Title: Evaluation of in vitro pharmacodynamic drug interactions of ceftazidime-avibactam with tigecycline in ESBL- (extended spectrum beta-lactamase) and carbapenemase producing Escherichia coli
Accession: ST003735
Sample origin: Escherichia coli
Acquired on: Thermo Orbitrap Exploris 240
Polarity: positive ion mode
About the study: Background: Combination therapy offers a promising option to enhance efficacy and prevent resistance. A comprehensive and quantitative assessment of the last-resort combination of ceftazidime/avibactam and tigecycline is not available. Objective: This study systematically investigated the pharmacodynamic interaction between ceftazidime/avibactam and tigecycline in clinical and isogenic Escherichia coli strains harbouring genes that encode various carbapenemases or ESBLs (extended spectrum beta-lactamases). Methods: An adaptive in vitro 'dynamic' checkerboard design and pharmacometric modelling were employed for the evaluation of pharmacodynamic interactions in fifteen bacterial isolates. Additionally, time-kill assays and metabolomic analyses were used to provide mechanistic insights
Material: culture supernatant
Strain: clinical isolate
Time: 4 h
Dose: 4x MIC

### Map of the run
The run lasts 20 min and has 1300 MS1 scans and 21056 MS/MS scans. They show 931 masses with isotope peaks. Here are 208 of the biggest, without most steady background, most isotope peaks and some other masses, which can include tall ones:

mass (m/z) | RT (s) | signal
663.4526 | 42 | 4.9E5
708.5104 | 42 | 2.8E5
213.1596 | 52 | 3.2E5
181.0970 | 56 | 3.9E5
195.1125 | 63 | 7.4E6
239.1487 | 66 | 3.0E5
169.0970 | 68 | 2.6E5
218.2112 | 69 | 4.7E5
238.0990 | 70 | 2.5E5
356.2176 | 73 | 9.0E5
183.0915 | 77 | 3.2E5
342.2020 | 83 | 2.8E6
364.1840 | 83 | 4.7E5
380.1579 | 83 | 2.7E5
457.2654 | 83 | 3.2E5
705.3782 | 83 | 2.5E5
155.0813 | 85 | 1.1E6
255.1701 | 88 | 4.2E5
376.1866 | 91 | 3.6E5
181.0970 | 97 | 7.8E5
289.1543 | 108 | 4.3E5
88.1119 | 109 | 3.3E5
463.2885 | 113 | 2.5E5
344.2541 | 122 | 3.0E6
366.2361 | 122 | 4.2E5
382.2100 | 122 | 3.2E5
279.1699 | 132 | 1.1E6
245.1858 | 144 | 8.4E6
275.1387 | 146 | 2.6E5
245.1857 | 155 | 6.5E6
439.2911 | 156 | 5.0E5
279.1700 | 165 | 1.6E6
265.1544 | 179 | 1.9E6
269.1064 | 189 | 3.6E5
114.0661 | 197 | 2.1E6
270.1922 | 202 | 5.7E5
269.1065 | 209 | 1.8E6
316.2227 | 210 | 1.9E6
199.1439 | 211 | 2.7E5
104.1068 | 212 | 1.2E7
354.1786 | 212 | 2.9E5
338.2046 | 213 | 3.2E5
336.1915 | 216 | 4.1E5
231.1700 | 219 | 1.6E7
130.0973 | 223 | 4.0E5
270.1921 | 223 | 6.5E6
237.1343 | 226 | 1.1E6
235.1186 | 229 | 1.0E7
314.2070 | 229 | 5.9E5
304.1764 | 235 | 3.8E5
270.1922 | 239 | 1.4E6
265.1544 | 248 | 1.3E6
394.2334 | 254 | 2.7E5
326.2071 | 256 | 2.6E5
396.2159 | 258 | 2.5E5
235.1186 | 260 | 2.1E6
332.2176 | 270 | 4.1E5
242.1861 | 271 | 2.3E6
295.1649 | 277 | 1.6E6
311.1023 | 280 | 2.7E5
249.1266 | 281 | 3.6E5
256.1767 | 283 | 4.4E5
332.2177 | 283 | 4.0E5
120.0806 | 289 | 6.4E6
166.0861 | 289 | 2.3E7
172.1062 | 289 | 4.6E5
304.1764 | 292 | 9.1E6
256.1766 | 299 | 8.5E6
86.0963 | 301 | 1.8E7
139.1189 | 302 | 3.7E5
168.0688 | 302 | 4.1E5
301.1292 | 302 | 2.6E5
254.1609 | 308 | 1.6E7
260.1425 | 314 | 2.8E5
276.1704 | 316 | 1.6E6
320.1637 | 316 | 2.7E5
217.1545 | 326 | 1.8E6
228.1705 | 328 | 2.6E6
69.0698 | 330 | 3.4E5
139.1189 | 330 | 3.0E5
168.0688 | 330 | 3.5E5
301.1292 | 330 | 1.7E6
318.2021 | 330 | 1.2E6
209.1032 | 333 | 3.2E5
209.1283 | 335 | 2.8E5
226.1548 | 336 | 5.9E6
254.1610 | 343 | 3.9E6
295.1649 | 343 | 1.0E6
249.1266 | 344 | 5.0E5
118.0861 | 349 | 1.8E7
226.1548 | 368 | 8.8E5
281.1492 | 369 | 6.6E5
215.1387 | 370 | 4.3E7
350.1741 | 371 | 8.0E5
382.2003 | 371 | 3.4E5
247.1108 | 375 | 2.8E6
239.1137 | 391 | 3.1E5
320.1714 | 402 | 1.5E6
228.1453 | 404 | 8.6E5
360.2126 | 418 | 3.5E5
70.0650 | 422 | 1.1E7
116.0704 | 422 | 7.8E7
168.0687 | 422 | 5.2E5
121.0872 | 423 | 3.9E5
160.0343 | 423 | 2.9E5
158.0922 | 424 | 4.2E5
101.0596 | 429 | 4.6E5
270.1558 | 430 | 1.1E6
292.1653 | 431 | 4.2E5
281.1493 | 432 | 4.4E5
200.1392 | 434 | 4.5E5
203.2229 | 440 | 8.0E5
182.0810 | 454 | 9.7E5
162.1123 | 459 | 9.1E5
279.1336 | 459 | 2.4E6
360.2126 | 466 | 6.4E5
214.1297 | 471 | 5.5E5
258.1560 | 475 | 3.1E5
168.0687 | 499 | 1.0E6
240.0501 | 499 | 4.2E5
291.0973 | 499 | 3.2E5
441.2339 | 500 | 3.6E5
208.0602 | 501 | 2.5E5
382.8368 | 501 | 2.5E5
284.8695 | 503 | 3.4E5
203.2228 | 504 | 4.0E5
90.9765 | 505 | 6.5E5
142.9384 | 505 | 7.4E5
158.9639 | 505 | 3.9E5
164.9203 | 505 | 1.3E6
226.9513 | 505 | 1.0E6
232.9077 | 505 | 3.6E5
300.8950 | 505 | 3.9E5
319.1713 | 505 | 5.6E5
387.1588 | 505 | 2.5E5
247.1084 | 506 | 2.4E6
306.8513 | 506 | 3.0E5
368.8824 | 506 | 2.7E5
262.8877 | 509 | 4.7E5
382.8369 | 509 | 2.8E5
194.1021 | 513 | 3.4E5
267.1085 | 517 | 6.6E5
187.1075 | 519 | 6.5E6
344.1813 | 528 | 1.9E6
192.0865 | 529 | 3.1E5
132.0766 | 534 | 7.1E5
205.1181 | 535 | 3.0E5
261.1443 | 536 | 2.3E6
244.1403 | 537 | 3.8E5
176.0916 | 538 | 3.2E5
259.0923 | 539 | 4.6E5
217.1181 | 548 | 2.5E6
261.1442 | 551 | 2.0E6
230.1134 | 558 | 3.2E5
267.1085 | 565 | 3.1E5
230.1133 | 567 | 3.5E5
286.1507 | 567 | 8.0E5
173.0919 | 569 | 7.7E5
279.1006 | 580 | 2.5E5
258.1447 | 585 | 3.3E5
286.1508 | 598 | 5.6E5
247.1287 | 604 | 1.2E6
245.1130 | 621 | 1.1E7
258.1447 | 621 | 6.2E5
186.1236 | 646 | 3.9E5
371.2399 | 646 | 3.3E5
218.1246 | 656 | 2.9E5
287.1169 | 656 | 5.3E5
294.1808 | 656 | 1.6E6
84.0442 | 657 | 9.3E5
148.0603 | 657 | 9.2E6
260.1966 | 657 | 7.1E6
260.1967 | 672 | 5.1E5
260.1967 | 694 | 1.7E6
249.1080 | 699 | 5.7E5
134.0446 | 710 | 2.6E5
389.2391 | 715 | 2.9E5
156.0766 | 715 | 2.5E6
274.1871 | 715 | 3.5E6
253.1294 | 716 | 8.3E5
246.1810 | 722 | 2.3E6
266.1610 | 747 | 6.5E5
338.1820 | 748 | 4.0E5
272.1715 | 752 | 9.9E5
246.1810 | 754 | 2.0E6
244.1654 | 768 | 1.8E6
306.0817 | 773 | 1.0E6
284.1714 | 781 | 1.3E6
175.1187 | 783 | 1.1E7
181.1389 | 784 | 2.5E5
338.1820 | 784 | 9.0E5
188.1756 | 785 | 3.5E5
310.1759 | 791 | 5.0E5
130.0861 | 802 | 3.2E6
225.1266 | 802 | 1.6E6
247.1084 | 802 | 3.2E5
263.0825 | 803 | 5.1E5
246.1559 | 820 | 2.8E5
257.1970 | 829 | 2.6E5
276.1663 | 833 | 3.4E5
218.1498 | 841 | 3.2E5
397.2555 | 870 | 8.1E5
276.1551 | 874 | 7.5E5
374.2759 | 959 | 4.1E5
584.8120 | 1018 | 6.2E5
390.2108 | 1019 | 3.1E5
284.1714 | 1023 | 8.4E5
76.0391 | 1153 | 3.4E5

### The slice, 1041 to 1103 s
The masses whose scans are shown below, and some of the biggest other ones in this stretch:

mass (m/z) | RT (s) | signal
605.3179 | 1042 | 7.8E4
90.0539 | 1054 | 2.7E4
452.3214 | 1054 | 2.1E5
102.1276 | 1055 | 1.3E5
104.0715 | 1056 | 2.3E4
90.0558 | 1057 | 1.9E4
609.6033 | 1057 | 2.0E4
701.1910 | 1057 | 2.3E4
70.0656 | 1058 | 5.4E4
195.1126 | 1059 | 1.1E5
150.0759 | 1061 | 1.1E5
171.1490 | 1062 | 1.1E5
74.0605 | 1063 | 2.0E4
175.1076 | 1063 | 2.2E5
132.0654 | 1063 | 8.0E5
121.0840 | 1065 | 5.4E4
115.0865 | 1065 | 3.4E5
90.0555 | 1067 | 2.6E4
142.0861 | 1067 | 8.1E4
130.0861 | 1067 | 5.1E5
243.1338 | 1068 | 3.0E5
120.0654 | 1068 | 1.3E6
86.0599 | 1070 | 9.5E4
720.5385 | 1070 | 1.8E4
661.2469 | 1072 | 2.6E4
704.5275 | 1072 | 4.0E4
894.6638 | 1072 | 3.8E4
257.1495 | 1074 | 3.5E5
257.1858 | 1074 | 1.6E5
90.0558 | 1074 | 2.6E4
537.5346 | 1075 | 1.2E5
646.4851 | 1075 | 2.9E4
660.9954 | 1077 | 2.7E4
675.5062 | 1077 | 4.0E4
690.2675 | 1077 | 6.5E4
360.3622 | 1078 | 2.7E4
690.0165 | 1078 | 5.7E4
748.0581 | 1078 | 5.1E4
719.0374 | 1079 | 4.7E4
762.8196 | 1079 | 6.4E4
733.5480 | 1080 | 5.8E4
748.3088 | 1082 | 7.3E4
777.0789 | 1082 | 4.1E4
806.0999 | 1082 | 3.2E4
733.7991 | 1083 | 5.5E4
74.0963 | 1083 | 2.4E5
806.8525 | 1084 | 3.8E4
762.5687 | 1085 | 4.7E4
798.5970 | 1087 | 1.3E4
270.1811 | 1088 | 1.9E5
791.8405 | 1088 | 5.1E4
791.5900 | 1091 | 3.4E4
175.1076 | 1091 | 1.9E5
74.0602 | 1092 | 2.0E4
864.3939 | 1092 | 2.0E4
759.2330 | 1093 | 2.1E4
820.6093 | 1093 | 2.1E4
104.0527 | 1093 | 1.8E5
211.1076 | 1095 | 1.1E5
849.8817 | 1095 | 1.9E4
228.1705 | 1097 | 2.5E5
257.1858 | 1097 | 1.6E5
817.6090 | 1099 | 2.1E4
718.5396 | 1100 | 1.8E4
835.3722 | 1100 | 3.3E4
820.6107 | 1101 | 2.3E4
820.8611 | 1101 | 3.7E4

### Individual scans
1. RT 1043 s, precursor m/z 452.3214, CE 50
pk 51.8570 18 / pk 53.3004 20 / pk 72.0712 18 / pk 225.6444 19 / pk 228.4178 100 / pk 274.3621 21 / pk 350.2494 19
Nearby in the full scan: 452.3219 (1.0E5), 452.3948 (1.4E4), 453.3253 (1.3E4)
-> Tentative composition C22H46NO8+. A better scan would help confirm this. Some main peaks are unassigned, so the spectrum may be mixed.

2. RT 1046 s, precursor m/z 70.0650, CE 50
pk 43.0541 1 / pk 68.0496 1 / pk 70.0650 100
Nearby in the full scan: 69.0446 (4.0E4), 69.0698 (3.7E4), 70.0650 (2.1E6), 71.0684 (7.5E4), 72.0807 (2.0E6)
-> Ion formula C4H8N+; adduct and structure open.
Fragment ions: 43.0541 C3H7+ (loss of HCN); 70.0650 C4H8N+ precursor

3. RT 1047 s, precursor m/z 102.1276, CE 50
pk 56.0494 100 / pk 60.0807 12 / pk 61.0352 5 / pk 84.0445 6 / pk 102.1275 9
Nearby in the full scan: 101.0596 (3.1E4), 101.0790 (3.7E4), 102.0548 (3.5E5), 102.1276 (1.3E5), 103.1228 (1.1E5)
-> C6H16N+; most likely C6H15N as [M+H]+. No structure assigned. The spectrum may be mixed.

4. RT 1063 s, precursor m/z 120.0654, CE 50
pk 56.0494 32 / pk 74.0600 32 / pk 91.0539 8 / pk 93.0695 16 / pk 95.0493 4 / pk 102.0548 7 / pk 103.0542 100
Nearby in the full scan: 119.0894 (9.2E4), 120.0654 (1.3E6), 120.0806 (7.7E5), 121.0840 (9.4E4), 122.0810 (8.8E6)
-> Ion formula C4H10NO3+; adduct and structure open.

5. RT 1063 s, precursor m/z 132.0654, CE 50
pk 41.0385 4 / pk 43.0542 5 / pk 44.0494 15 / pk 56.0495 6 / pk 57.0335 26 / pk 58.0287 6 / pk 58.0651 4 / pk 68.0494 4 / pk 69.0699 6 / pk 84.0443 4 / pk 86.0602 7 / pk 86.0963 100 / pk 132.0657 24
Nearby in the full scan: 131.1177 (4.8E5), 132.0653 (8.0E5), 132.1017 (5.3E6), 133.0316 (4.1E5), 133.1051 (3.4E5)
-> Ion formula C5H10NO3+; adduct and structure open. Some main peaks are unassigned, so the spectrum may be mixed. The spectrum may be mixed.

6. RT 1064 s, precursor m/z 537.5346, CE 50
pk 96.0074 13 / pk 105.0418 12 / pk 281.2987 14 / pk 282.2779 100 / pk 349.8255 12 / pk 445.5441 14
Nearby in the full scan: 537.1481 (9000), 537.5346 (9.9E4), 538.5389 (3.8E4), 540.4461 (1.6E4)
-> Tentative composition C34H69N2O2+.

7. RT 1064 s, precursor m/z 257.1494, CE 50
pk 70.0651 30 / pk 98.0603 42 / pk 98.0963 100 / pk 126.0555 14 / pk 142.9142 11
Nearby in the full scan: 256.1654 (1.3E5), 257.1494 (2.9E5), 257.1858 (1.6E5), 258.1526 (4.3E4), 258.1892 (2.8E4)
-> C12H21N2O4+; most likely C12H20N2O4 as [M+H]+. No structure assigned.
Fragment ions: 70.0651 C4H8N+; 98.0603 C5H8NO+; 98.0963 C6H12N+; 126.0555 C6H8NO2+
Structure candidates for C12H20N2O4 [M+H]+, most likely first: CCC(C)C(NC(=O)CN1CCCC1=O)C(=O)O: 10%; CC(C)CC(NC(=O)C1CCCN1C=O)C(=O)O (in silico): 6%; CCC(C)C(NC(=O)C1CCCN1C=O)C(=O)O (in silico): 5%; CC(C)CC(NC(=O)CN1CCCC1=O)C(=O)O: 3%; none of these: 76%

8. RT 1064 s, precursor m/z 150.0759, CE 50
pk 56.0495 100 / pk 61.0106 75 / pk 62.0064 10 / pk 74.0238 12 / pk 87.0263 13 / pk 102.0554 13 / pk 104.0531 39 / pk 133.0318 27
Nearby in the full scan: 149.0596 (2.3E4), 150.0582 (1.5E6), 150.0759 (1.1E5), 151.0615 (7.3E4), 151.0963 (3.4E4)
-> C5H12NO4+; most likely C5H11NO4 as [M+H]+. No structure assigned. Some main peaks are unassigned, so the spectrum may be mixed. The spectrum may be mixed.

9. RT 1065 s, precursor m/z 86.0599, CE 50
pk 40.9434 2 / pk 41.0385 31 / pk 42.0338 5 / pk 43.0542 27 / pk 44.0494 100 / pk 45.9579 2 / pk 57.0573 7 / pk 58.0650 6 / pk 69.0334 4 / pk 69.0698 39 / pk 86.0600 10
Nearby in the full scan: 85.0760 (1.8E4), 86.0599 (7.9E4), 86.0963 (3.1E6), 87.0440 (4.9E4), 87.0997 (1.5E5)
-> C4H8NO+; most likely C4H7NO as [M+H]+. No structure assigned. The spectrum may be mixed.
Fragment ions: 41.0385 C3H5+ (loss of CH3NO); 42.0338 C2H4N+ (loss of C2H4O); 43.0542 C3H7+ (loss of HNCO); 44.0494 C2H6N+ (loss of C2H2O); 58.0650 C3H8N+ (loss of CO); 69.0334 C4H5O+ (loss of NH3); 86.0600 C4H8NO+ precursor
Structure candidates for C4H7NO [M+H]+, most likely first: pyrrolidin-3-one, O=C1CCNC1: 10%; 2-methylazetidin-3-one, CC1NCC1=O: 3%; none of these: 87%

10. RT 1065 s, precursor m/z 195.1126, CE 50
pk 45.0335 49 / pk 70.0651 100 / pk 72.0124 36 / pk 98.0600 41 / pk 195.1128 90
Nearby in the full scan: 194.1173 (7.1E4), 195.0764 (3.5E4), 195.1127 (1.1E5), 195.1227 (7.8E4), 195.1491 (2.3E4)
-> C10H15N2O2+; most likely C10H14N2O2 as [M+H]+. No structure assigned. The spectrum may be mixed.
Fragment ions: 45.0335 C2H5O+; 70.0651 C4H8N+; 98.0600 C5H8NO+ (loss of C5H7NO); 195.1128 C10H15N2O2+ precursor
Structure candidates for C10H14N2O2 [M+H]+, most likely first: O=C1C2CCCN2C(=O)C2CCCN12: 32%; none of these: 68%

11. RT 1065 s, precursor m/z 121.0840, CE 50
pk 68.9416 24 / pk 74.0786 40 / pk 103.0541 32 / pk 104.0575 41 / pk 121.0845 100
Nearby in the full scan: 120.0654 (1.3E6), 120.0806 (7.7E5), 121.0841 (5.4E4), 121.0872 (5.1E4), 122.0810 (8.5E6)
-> Ion formula C8H10N+; adduct and structure open. What was isolated is the M+1 isotope of that ion. The spectrum may be mixed.

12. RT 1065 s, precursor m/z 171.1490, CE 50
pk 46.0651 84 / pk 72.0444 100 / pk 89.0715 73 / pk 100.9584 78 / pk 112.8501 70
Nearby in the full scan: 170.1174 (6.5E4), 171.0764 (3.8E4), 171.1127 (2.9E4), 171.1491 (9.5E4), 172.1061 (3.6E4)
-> C9H19N2O+; most likely C9H18N2O as [M+H]+. No structure assigned.
Fragment ions: 46.0651 C2H8N+; 72.0444 C3H6NO+ (loss of C6H13N); 89.0715 C3H9N2O+ (loss of C6H10)
Structure candidates for C9H18N2O [M+H]+, most likely first: 3-Cyclohexyl-1,1-dimethylurea, CN(C)C(=O)NC1CCCCC1: 18%; none of these: 82%

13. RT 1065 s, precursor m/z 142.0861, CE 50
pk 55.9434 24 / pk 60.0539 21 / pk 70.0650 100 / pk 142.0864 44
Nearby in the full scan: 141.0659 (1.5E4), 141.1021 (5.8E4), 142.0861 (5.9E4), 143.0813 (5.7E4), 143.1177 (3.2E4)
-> C7H12NO2+; most likely C7H11NO2 as [M+H]+. No structure assigned.
Fragment ions: 70.0650 C4H8N+ (loss of C3H4O2); 142.0864 C7H12NO2+ precursor

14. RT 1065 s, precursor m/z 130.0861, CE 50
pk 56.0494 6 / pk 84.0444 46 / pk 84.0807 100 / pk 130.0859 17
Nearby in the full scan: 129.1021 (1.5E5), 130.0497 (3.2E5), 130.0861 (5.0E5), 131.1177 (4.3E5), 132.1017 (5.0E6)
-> [M+H]+ of C6H11NO2; best candidate, uncertain: Pipecolic acid, O=C(O)C1CCCCN1.
Fragment ions: 56.0494 C3H6N+ (loss of C3H6O2); 84.0444 C4H6NO+ (loss of C2H6O); 84.0807 C5H10N+ (loss of CH2O2); 130.0859 C6H12NO2+ precursor
Structure candidates for C6H11NO2 [M+H]+, most likely first: Pipecolic acid, O=C(O)C1CCCCN1: 70%; none of these: 30%

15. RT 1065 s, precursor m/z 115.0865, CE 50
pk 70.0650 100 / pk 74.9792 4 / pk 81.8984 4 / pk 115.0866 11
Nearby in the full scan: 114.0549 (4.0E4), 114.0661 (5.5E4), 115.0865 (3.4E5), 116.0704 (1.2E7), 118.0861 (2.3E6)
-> C5H11N2O+; most likely C5H10N2O as [M+H]+. No structure assigned.
Fragment ions: 70.0650 C4H8N+ (loss of CH3NO); 115.0866 C5H11N2O+ precursor
Structure candidates for C5H10N2O [M+H]+, most likely first: prolinamide, NC(=O)C1CCCN1: 25%; 3-aminopiperidin-2-one, NC1CCCNC1=O: 4%; none of these: 71%

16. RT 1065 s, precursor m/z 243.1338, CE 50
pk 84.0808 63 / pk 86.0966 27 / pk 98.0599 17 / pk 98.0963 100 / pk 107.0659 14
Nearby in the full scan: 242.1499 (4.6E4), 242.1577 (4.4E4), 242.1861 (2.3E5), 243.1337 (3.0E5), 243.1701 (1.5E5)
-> Tentative composition C11H19N2O4+.
Fragment ions: 84.0808 C5H10N+; 86.0966 C5H12N+; 98.0599 C5H8NO+; 98.0963 C6H12N+

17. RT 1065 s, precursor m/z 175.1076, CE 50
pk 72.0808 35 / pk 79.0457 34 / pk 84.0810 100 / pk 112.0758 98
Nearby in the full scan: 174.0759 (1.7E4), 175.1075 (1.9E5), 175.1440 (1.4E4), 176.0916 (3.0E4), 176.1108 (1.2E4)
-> C7H15N2O3+; most likely C7H14N2O3 as [M+H]+. No structure assigned. Likely class: Carboxylic acids and derivatives.
Fragment ions: 72.0808 C4H10N+; 84.0810 C5H10N+ (loss of C2H5NO3); 112.0758 C6H10NO+ (loss of CH5NO2)
Structure candidates for C7H14N2O3 [M+H]+, most likely first: N-epsilon-Formyl-L-lysine, NC(CCCCNC=O)C(=O)O: 28%; none of these: 72%

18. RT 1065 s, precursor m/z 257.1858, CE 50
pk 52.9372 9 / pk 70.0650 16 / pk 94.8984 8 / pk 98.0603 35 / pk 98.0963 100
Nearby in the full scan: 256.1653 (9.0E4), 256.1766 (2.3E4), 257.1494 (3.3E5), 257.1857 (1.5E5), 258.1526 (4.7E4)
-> C13H25N2O3+; most likely C13H24N2O3 as [M+H]+. No structure assigned. The spectrum may be mixed.
Fragment ions: 70.0650 C4H8N+; 98.0603 C5H8NO+; 98.0963 C6H12N+

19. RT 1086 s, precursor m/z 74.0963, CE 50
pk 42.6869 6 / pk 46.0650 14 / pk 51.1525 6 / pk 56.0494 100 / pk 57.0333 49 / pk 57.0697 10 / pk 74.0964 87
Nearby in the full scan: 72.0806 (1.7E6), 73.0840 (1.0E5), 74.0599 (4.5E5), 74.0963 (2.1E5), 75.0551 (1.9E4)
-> C4H12N+; most likely C4H11N as [M+H]+. No structure assigned. The spectrum may be mixed.

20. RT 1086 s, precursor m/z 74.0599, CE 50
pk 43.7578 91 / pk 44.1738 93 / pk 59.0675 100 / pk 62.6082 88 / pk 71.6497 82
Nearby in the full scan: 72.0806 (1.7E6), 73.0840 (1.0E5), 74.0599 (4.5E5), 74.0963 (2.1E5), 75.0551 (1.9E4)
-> Ion formula C3H8NO+; adduct and structure open. A better scan would help confirm this. Some main peaks are unassigned, so the spectrum may be mixed.

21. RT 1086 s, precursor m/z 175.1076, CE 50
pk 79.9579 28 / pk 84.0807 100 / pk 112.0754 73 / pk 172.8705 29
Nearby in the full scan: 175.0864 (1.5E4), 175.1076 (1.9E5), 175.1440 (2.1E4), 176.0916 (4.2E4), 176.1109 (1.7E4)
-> C7H15N2O3+; most likely C7H14N2O3 as [M+H]+. No structure assigned.
Fragment ions: 84.0807 C5H10N+ (loss of C2H5NO3); 112.0754 C6H10NO+ (loss of CH5NO2)
Structure candidates for C7H14N2O3 [M+H]+, most likely first: N-epsilon-Formyl-L-lysine, NC(CCCCNC=O)C(=O)O: 36%; 2,6-diamino-7-oxoheptanoic acid, NC(C=O)CCCC(N)C(=O)O: 3%; none of these: 61%

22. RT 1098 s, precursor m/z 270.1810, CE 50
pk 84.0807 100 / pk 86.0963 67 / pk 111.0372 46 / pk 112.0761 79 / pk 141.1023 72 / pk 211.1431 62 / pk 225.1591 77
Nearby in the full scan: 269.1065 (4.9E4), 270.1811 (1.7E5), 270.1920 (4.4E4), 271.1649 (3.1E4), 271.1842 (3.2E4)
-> Ion formula C13H24N3O3+; adduct and structure open.
Fragment ions: 84.0807 C5H10N+; 86.0963 C5H12N+; 112.0761 C6H10NO+; 141.1023 C7H13N2O+; 211.1431 C11H19N2O2+ (loss of C2H5NO); 225.1591 C12H21N2O2+ (loss of CH3NO)

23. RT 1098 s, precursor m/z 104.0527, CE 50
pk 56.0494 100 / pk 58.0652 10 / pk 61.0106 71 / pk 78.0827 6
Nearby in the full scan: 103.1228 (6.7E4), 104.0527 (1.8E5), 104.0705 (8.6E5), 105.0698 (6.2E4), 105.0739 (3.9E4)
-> C4H10NS+; most likely C4H9NS as [M+H]+. No structure assigned.
Fragment ions: 56.0494 C3H6N+ (loss of CH4S); 58.0652 C3H8N+ (loss of CH2S); 61.0106 C2H5S+ (loss of C2H5N)
Structure candidates for C4H9NS [M+H]+, most likely first: CSCCC=N (in silico): 17%; 1-(methylsulfanylmethyl)aziridine, CSCN1CC1: 10%; N-(methylsulfanylmethyl)ethenamine, C=CNCSC: 5%; none of these: 68%

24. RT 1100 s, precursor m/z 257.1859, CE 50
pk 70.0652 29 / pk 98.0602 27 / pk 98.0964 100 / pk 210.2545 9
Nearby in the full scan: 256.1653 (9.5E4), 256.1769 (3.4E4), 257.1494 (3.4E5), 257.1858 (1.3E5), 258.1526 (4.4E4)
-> Ion formula C13H25N2O3+; adduct and structure open.
Fragment ions: 70.0652 C4H8N+; 98.0602 C5H8NO+; 98.0964 C6H12N+

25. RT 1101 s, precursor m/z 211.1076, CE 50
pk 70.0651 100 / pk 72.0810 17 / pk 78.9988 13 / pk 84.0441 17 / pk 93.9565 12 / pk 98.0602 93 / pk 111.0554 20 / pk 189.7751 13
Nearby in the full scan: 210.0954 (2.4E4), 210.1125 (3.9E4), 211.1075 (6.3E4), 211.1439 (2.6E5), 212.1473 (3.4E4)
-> Ion formula C10H15N2O3+; adduct and structure open.
Fragment ions: 70.0651 C4H8N+; 72.0810 C4H10N+; 84.0441 C4H6NO+; 98.0602 C5H8NO+; 111.0554 C5H7N2O+

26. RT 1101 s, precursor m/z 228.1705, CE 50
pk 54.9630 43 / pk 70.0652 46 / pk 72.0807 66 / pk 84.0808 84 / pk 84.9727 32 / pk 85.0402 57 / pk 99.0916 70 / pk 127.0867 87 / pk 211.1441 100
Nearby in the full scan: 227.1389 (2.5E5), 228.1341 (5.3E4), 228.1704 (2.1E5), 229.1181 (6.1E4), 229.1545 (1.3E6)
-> Ion formula C11H22N3O2+; adduct and structure open.
Fragment ions: 70.0652 C4H8N+; 72.0807 C4H10N+; 84.0808 C5H10N+; 85.0402 C3H5N2O+; 99.0916 C5H11N2+; 127.0867 C6H11N2O+; 211.1441 C11H19N2O2+ (loss of NH3)

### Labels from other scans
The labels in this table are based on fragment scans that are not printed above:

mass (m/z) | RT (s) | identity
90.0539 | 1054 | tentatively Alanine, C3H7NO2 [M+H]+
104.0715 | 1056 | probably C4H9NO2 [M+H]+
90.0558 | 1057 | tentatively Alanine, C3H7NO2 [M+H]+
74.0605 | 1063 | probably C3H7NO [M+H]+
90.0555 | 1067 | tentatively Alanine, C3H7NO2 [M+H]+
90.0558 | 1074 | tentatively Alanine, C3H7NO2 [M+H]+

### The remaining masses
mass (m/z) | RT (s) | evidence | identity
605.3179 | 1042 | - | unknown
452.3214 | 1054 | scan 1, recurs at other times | tentatively C22H46NO8+ (the spectrum may be mixed) (perhaps background, or a peak's tail)
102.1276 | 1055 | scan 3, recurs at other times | probably C6H15N [M+H]+ (the spectrum may be mixed) (perhaps background, or a peak's tail)
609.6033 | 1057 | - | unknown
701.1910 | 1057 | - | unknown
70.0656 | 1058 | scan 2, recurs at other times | C4H8N+ (perhaps background, or a peak's tail)
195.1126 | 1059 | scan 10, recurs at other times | probably C10H14N2O2 [M+H]+ (the spectrum may be mixed) (perhaps background, or a peak's tail)
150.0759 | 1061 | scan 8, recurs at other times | probably C5H11NO4 [M+H]+ (the spectrum may be mixed) (perhaps background, or a peak's tail)
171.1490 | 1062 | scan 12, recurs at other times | probably C9H18N2O [M+H]+ (perhaps background, or a peak's tail)
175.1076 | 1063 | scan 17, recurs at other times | probably C7H14N2O3 [M+H]+ (perhaps background, or a peak's tail)
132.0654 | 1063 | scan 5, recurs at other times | probably C5H10NO3+ (the spectrum may be mixed) (perhaps background, or a peak's tail)
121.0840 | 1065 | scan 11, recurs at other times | perhaps an isotope peak of C8H10N+ (perhaps background, or a peak's tail)
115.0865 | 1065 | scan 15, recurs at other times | probably C5H10N2O [M+H]+ (perhaps background, or a peak's tail)
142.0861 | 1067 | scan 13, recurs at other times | probably C7H11NO2 [M+H]+ (perhaps background, or a peak's tail)
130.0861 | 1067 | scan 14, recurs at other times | tentatively Pipecolic acid, C6H11NO2 [M+H]+ (perhaps background, or a peak's tail)
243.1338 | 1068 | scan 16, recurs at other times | tentatively C11H19N2O4+ (perhaps background, or a peak's tail)
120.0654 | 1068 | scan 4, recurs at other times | probably C4H10NO3+ (perhaps background, or a peak's tail)
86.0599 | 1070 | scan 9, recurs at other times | probably C4H7NO [M+H]+ (the spectrum may be mixed) (perhaps background, or a peak's tail)
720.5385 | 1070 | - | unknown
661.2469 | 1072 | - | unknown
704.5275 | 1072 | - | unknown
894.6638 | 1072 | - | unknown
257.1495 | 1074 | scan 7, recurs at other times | probably C12H20N2O4 [M+H]+ (perhaps background, or a peak's tail)
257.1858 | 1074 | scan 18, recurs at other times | probably C13H24N2O3 [M+H]+ (the spectrum may be mixed) (perhaps background, or a peak's tail)
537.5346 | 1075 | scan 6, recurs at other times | tentatively C34H69N2O2+ (perhaps background, or a peak's tail)
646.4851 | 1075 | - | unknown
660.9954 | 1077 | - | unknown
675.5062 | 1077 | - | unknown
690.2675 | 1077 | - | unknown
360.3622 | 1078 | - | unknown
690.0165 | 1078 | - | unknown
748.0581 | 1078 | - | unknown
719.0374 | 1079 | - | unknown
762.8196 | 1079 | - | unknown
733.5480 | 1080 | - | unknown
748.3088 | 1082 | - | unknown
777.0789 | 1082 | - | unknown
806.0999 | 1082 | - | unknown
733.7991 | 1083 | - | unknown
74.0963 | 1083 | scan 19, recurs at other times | probably C4H11N [M+H]+ (the spectrum may be mixed) (perhaps background, or a peak's tail)
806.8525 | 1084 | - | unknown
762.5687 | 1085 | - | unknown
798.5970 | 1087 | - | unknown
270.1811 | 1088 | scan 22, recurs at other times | C13H24N3O3+ (perhaps background, or a peak's tail)
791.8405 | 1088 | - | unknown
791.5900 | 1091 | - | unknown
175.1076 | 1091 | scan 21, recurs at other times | probably C7H14N2O3 [M+H]+ (perhaps background, or a peak's tail)
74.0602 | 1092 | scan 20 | probably C3H8NO+ (the spectrum may be mixed)
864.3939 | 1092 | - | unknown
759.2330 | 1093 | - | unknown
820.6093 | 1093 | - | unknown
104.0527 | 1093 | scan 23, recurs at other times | probably C4H9NS [M+H]+ (perhaps background, or a peak's tail)
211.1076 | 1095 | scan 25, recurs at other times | C10H15N2O3+ (perhaps background, or a peak's tail)
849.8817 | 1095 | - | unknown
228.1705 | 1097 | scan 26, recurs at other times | C11H22N3O2+ (perhaps background, or a peak's tail)
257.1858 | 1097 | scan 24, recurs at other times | C13H25N2O3+ (perhaps background, or a peak's tail)
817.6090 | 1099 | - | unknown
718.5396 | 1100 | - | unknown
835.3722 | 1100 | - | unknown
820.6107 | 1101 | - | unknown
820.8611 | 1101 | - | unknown